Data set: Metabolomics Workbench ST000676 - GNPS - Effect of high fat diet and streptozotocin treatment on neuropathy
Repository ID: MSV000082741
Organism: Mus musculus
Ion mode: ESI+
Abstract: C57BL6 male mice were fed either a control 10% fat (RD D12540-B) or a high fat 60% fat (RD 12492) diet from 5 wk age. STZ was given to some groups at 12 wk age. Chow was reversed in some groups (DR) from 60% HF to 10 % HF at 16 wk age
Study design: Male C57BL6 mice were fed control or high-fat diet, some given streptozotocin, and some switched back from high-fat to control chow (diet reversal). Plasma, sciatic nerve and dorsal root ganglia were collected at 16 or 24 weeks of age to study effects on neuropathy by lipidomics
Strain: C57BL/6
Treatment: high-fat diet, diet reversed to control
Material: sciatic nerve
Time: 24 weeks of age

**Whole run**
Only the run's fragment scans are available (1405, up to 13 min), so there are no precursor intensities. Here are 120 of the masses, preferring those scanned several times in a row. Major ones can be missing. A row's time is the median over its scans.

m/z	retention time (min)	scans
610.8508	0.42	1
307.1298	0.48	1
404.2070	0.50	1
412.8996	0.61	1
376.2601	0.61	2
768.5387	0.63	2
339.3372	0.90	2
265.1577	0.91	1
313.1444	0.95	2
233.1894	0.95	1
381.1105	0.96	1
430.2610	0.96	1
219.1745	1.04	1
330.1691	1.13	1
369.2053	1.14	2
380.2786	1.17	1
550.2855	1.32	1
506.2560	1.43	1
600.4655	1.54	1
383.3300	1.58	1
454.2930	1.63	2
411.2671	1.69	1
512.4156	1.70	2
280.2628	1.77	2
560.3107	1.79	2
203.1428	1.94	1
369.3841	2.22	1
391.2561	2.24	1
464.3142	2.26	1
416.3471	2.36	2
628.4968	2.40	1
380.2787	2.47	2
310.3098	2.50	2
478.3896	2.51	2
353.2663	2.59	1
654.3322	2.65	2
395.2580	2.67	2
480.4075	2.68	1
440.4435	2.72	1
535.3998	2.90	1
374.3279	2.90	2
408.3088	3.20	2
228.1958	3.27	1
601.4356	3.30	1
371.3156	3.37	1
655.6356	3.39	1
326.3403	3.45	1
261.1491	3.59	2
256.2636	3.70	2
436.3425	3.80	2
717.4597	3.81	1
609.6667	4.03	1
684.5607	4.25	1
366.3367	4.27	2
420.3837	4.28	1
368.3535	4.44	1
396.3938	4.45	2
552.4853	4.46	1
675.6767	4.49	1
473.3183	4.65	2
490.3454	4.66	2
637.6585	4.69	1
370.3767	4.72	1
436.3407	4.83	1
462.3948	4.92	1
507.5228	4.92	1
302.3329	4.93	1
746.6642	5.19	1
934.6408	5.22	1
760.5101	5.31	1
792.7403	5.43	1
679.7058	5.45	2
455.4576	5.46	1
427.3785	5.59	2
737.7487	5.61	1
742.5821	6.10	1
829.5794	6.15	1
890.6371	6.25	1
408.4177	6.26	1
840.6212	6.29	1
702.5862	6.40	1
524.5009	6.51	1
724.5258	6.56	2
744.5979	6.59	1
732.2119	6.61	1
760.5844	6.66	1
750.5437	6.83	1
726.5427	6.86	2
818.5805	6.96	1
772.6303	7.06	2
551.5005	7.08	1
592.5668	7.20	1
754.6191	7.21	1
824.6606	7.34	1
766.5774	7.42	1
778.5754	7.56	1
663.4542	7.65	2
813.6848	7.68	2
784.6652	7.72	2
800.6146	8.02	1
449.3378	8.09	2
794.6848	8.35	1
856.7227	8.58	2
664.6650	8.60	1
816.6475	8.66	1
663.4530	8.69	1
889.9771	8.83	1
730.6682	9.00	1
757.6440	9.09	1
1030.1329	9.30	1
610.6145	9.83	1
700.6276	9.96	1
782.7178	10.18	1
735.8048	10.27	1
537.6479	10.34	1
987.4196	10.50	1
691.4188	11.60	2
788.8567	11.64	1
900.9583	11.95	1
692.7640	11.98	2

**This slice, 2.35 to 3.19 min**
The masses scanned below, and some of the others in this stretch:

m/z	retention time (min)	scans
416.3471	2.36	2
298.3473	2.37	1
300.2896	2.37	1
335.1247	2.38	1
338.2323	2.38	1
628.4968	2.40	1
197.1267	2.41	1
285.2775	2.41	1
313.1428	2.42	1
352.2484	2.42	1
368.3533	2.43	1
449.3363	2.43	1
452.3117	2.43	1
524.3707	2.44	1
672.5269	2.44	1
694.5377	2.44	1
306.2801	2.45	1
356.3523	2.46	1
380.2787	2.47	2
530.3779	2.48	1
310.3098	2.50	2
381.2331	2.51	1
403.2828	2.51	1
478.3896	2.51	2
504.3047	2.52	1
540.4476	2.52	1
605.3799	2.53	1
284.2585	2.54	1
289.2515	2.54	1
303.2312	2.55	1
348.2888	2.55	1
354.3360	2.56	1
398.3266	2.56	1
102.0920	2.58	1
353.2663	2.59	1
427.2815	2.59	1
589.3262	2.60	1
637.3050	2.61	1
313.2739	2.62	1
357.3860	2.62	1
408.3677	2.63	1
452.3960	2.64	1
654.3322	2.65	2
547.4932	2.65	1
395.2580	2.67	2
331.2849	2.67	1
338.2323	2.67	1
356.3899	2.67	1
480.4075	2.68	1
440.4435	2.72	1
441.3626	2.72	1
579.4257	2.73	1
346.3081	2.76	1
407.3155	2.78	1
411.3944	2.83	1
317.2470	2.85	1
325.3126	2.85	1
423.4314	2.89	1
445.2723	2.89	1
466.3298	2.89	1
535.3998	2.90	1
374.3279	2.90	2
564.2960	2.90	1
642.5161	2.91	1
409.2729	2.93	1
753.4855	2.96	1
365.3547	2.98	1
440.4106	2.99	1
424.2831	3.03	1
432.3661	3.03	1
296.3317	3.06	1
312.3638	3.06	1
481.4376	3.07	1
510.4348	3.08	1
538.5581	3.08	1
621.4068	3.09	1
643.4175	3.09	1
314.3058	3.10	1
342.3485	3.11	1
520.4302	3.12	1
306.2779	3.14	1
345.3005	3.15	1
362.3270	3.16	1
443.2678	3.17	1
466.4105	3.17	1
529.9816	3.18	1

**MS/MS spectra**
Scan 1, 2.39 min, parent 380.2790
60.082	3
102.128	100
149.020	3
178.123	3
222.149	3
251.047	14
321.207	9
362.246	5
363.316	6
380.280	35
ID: Tentative formulas, best first: C22H38NO4+, score 0.66. Under C22H38NO4+: fragment formulas: 321.207 C19H29O4+, 102.128 C6H16N+.

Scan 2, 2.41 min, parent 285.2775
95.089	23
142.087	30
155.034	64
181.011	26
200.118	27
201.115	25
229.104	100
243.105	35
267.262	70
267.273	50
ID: Best ion formula, uncertain: C18H37O2+. A better scan would help confirm this.

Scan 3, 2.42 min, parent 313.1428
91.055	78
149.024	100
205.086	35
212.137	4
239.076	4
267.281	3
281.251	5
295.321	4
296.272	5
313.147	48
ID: Best ion formula, uncertain: C19H21O4+. This spectrum alone may not be enough to confirm it. (p = 0.64).
Candidates for C19H20O4 [M+H]+, with the chance of each:
- Benzyl butyl phthalate, CCCCOC(=O)c1ccccc1C(=O)OCc1ccccc1 (0.48)
- something else (0.52)
Fragment ions:
- m/z 91.055 C7H7+
- m/z 149.024 C8H5O3+
- m/z 205.086 C12H13O3+
- m/z 313.147 C19H21O4+ precursor

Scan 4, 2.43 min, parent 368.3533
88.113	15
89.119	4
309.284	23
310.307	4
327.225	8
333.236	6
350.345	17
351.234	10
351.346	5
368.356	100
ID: Unknown.

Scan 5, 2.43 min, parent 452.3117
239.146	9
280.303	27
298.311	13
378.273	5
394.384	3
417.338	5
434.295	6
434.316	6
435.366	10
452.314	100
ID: Best ion formula, uncertain: C22H47NO6P+. A better scan would help confirm this.

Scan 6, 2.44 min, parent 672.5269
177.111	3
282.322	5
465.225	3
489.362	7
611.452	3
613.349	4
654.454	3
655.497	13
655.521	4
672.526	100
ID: Best ion formula, uncertain: C34H74NO11+. A better scan would help confirm this.

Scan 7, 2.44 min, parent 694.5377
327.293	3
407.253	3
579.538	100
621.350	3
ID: Best ion formula, uncertain: C37H77NO8P+. This spectrum alone may not be enough to confirm it.

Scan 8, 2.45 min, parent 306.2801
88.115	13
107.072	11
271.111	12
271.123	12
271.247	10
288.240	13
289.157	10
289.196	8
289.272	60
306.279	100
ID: The ion is C20H36NO+. A better scan would help confirm this.

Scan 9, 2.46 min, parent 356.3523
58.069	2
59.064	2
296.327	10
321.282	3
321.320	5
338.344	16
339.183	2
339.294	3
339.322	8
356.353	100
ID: The ion is C22H46NO2+.

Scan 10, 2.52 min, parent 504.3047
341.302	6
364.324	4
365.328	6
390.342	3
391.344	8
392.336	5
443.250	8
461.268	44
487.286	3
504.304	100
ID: The ion is C23H48NNaO7P+. A better scan would help confirm this.

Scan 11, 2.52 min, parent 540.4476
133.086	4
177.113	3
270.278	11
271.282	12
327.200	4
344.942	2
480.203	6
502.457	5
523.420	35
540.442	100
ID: Neutral losses: NH3 to 523.420.

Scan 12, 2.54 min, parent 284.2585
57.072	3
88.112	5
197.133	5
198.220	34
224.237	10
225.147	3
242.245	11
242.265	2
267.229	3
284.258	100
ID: The ion is C17H34NO2+.

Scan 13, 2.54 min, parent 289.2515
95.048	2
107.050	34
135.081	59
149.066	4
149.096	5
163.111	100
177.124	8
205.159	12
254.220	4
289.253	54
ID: The ion is C20H33O+. (p = 0.99).
Fragment ions:
- m/z 107.050 C7H7O+
- m/z 135.081 C9H11O+
- m/z 149.096 C10H13O+
- m/z 163.111 C11H15O+
- m/z 205.159 C14H21O+ loss of C6H12
- m/z 289.253 C20H33O+ precursor

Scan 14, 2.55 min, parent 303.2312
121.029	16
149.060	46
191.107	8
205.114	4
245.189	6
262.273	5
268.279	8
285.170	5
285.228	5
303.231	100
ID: Best ion formula, uncertain: C20H31O2+. A better scan would help confirm this. (p = 0.82).
Fragment ions:
- m/z 121.029 C7H5O2+
- m/z 149.060 C9H9O2+
- m/z 191.107 C12H15O2+
- m/z 245.189 C17H25O+ loss of C3H6O
- m/z 303.231 C20H31O2+ precursor

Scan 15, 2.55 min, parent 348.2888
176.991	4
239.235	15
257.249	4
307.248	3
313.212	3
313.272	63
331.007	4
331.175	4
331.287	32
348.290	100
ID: Best ion formula, uncertain: C20H39NNaO2+. This ion alone may not settle the call. (p = 0.86).
Fragment ions:
- m/z 257.249 C16H33O2+ loss of C4H6NNa
- m/z 348.290 C20H39NNaO2+ precursor

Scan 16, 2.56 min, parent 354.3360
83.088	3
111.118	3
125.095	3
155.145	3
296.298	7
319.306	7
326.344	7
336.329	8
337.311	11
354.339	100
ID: Best ion formula, uncertain: C22H44NO2+. A better scan would help confirm this.

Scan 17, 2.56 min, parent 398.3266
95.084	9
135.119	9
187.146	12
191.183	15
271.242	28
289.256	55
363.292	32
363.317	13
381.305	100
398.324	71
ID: Best ion formula, uncertain: C23H44NO4+. A better scan would help confirm this.

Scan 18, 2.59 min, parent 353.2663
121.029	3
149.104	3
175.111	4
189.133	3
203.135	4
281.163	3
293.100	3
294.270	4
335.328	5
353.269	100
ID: The ion is C19H38NaO4+. This ion alone may not settle the call.

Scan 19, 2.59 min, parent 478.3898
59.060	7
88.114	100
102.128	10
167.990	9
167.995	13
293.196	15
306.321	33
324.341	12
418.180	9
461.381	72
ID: Small ions: 102.128 C6H16N+, 59.060 C2H7N2+.

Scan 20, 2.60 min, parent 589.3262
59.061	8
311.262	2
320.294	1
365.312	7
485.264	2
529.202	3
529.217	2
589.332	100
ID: Best ion formula, uncertain: C35H45N2O6+. This ion alone may not settle the call. (p = 0.55).
Fragment ions:
- m/z 59.061 C2H7N2+
- m/z 311.262 C22H33N+•
- m/z 320.294 C21H38NO+
- m/z 485.264 C27H37N2O6+
- m/z 589.332 C35H45N2O6+ precursor

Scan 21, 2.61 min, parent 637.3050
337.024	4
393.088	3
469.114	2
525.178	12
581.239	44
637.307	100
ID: Best ion formula, uncertain: C33H51O8P2+. This ion alone may not settle the call. (p = 0.72).
Fragment ions:
- m/z 393.088 C15H23O8P2+
- m/z 525.178 C25H35O8P2+
- m/z 581.239 C29H43O8P2+ loss of C4H8
- m/z 637.307 C33H51O8P2+ precursor

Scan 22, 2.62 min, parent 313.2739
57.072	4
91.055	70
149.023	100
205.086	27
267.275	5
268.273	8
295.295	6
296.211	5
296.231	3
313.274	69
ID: Best ion formula, uncertain: C19H37O3+. This ion alone may not settle the call.

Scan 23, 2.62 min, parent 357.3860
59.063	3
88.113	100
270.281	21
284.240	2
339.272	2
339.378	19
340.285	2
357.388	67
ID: Small ions: 88.113 C5H14N+. Tentative formulas, best first: C22H49N2O+, score 0.47.

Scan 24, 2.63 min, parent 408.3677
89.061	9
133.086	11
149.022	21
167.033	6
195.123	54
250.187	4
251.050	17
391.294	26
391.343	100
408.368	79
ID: Tentatively 2-[2-[2-(2-tetradecoxyethoxy)ethoxy]ethoxy]ethanol, CCCCCCCCCCCCCCOCCOCCOCCOCCO or a related isomer (C22H46O5, [M+NH4]+). (p = 0.57). Class: Organooxygen compounds. A better scan would help confirm this.
Fragment ions:
- m/z 195.123 C8H19O5+
- m/z 391.343 C22H47O5+ loss of NH3
- m/z 408.368 C22H50NO5+ precursor

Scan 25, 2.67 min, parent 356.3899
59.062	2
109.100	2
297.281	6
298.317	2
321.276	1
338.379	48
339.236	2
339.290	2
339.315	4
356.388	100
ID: Likely formula C23H49NO ([M+H]+, ion C23H50NO+). (p = 0.91).
Candidates for C23H49NO [M+H]+, with the chance of each:
- 1-(icosylamino)propan-2-ol, CCCCCCCCCCCCCCCCCCCCNCC(C)O (0.17)
- 1-aminotricosan-2-ol, CCCCCCCCCCCCCCCCCCCCCC(O)CN (0.10)
- 18-(pentylamino)octadecan-7-ol, CCCCCCC(O)CCCCCCCCCCCNCCCCC (0.10)
- something else (0.63)
Fragment ions:
- m/z 109.100 C8H13+
- m/z 338.379 C23H48N+ loss of H2O
- m/z 356.388 C23H50NO+ precursor

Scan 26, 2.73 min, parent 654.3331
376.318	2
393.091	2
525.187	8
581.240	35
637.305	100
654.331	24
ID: Tentatively CC(C)(C)c1ccc(OP2(=O)OCC3(CO2)COP(=O)(Oc2ccc(C(C)(C)C)cc2C(C)(C)C)OC3)c(C(C)(C)C)c1 (C33H50O8P2, [M+NH4]+). (p = 0.63).
Candidates for C33H50O8P2 [M+NH4]+, with the chance of each:
- CC(C)(C)c1ccc(OP2(=O)OCC3(CO2)COP(=O)(Oc2ccc(C(C)(C)C)cc2C(C)(C)C)OC3)c(C(C)(C)C)c1 (0.63)
- something else (0.37)
Fragment ions:
- m/z 581.240 C29H43O8P2+ loss of C4H11N
- m/z 637.305 C33H51O8P2+ loss of NH3
- m/z 654.331 C33H54NO8P2+ precursor

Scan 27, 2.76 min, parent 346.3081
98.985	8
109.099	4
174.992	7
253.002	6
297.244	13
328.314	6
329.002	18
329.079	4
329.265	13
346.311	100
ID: No annotation.

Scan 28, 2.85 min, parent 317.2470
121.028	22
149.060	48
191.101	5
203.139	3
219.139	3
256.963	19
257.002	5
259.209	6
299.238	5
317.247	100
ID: The ion is C21H33O2+. (p = 0.97).
Fragment ions:
- m/z 121.028 C7H5O2+
- m/z 149.060 C9H9O2+
- m/z 219.139 C14H19O2+ loss of C7H14
- m/z 299.238 C21H31O+ loss of H2O
- m/z 317.247 C21H33O2+ precursor

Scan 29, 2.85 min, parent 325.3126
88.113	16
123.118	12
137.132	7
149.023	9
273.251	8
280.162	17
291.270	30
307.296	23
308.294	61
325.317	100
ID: Small ions: 123.118 C9H15+, 88.113 C5H14N+.

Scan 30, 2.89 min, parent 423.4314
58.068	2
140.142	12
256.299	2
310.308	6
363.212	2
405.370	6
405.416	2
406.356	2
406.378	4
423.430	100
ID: Best ion formula, uncertain: C27H55N2O+.

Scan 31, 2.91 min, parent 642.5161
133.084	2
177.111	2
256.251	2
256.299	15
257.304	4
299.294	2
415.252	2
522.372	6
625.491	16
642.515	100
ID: Best ion formula, uncertain: C33H72NO10+. A better scan would help confirm this. (p = 0.81).
Fragment ions:
- m/z 177.111 C8H17O4+
- m/z 256.299 C17H38N+
- m/z 299.294 C19H39O2+
- m/z 415.252 C18H39O10+
- m/z 625.491 C33H69O10+ loss of NH3
- m/z 642.515 C33H72NO10+ precursor

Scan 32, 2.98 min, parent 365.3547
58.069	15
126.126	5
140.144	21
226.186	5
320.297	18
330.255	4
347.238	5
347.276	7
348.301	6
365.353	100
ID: Neutral losses: C2H7N to 320.297. Small ions: 140.144 C9H18N+.

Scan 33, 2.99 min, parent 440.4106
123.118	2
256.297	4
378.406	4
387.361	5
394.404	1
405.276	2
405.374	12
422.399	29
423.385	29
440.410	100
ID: The ion is C27H54NO3+. (p = 0.98).
Fragment ions:
- m/z 123.118 C9H15+
- m/z 387.361 C27H47O+ loss of 2 H2O + NH3
- m/z 394.404 C26H52NO+ loss of CH2O2
- m/z 405.374 C27H49O2+ loss of H2O + NH3
- m/z 422.399 C27H52NO2+ loss of H2O
- m/z 423.385 C27H51O3+ loss of NH3
- m/z 440.410 C27H54NO3+ precursor

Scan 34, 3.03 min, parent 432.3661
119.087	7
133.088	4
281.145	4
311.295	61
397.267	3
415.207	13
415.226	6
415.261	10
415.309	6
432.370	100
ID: Tentative formulas, best first: C24H50NO5+, score 0.10.

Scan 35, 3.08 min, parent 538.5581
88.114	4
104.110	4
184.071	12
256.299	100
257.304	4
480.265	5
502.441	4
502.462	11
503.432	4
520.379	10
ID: Tentative formulas, best first: C35H72NO2+, score 0.24.

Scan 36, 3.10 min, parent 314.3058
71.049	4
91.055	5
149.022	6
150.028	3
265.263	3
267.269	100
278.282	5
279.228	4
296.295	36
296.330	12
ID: Likely formula C19H39NO2 ([M+H]+, ion C19H40NO2+). (p = 0.92).
Fragment ions:
- m/z 71.049 C4H7O+
- m/z 91.055 C7H7+
- m/z 267.269 C18H35O+ loss of CH5NO
- m/z 296.295 C19H38NO+ loss of H2O

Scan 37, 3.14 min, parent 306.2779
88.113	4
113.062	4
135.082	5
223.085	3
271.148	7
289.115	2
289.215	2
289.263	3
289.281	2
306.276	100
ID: Small ions: 88.113 C5H14N+.

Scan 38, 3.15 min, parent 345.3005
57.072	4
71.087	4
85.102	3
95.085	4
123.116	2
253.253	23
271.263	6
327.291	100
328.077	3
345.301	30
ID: The ion is C20H41O4+. (p = 1.00). Class: Glycerolipids.
Fragment ions:
- m/z 253.253 C17H33O+ loss of C3H8O3
- m/z 271.263 C17H35O2+ loss of C3H6O2
- m/z 327.291 C20H39O3+ loss of H2O
- m/z 345.301 C20H41O4+ precursor

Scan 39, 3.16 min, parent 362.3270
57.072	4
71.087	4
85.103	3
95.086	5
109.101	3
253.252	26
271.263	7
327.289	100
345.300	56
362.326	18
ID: Probably MG 17:0, C20H40O4, as [M+NH4]+. (p = 0.83).
Fragment ions:
- m/z 95.086 C7H11+
- m/z 253.252 C17H33O+
- m/z 271.263 C17H35O2+ loss of C3H9NO2
- m/z 327.289 C20H39O3+ loss of H2O + NH3
- m/z 345.300 C20H41O4+ loss of NH3
- m/z 362.326 C20H44NO4+ precursor

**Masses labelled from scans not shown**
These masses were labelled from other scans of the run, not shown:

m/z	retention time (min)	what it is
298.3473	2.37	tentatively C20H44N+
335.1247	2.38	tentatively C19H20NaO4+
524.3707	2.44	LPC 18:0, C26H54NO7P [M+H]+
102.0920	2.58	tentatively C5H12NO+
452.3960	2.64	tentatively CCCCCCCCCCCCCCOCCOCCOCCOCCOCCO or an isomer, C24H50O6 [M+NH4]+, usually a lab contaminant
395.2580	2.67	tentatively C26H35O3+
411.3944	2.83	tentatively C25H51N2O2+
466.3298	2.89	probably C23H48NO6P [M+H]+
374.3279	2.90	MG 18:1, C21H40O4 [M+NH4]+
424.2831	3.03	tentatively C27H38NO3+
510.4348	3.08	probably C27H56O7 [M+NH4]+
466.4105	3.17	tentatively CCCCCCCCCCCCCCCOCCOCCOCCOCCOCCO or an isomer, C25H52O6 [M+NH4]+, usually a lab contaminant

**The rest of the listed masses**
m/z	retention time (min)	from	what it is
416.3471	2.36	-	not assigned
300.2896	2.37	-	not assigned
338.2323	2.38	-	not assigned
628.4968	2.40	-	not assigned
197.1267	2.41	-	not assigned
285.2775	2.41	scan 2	tentatively C18H37O2+
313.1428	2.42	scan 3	tentatively C19H21O4+
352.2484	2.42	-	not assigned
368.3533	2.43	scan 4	not assigned
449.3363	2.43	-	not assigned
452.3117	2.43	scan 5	tentatively C22H47NO6P+
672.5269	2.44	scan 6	tentatively C34H74NO11+
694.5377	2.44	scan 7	tentatively C37H77NO8P+
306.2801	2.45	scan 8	probably C20H36NO+
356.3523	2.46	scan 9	probably C22H46NO2+
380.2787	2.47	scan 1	not assigned
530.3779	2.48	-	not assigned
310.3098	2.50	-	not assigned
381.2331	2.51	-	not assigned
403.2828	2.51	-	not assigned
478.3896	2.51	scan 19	not assigned
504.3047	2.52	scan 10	probably C23H48NNaO7P+
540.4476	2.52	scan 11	not assigned
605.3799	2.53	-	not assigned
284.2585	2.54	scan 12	probably C17H34NO2+
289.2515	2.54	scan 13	C20H33O+
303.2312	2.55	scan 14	tentatively C20H31O2+
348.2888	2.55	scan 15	tentatively C20H39NNaO2+
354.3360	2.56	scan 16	tentatively C22H44NO2+
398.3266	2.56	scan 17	tentatively C23H44NO4+
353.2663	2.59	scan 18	probably C19H38NaO4+
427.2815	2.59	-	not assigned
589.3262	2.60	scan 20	tentatively C35H45N2O6+
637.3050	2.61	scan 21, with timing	probably [M+H]+ of the molecule that gives 654.3322 (C33H50O8P2), usually a lab contaminant
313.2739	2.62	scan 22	tentatively C19H37O3+
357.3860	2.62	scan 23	not assigned
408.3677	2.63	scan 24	tentatively 2-[2-[2-(2-tetradecoxyethoxy)ethoxy]ethoxy]ethanol or an isomer, C22H46O5 [M+NH4]+, usually a lab contaminant
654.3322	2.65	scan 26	tentatively CC(C)(C)c1ccc(OP2(=O)OCC3(CO2)COP(=O)(Oc2ccc(C(C)(C)C)cc2C(C)(C)C)OC3)c(C(C)(C)C)c1, C33H50O8P2 [M+NH4]+, usually a lab contaminant
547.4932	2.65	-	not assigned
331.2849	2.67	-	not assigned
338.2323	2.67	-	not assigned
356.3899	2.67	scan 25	probably C23H49NO [M+H]+
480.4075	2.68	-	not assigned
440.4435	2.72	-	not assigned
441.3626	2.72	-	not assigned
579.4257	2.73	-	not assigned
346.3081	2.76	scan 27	not assigned
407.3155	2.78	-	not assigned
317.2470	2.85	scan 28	C21H33O2+
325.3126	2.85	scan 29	not assigned
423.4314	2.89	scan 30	tentatively C27H55N2O+
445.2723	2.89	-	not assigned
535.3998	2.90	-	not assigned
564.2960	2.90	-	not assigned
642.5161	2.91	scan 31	tentatively C33H72NO10+
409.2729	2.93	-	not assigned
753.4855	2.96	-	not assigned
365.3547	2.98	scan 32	not assigned
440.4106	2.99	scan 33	C27H54NO3+
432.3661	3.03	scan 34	not assigned
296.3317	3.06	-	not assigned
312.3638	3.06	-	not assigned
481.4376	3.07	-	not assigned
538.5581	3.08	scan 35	not assigned
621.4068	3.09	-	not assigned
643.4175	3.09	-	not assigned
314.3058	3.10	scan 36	probably C19H39NO2 [M+H]+
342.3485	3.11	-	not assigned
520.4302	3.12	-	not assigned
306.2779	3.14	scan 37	not assigned
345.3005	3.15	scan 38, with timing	probably [M+H]+ of the molecule that gives 362.3270 (likely MG 17:0)
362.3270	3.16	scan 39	likely MG 17:0, C20H40O4 [M+NH4]+
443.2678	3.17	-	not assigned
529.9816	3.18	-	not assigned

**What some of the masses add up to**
- At 2.65 min, 2 masses probably come from one molecule, tentatively CC(C)(C)c1ccc(OP2(=O)OCC3(CO2)COP(=O)(Oc2ccc(C(C)(C)C)cc2C(C)(C)C)OC3)c(C(C)(C)C)c1 (C33H50O8P2), usually a lab contaminant: 654.3322 [M+NH4]+ and 637.3050 [M+H]+.
- At 3.16 min, 2 masses probably come from one molecule, likely MG 17:0 (C20H40O4): 362.3270 [M+NH4]+ and 345.3005 [M+H]+.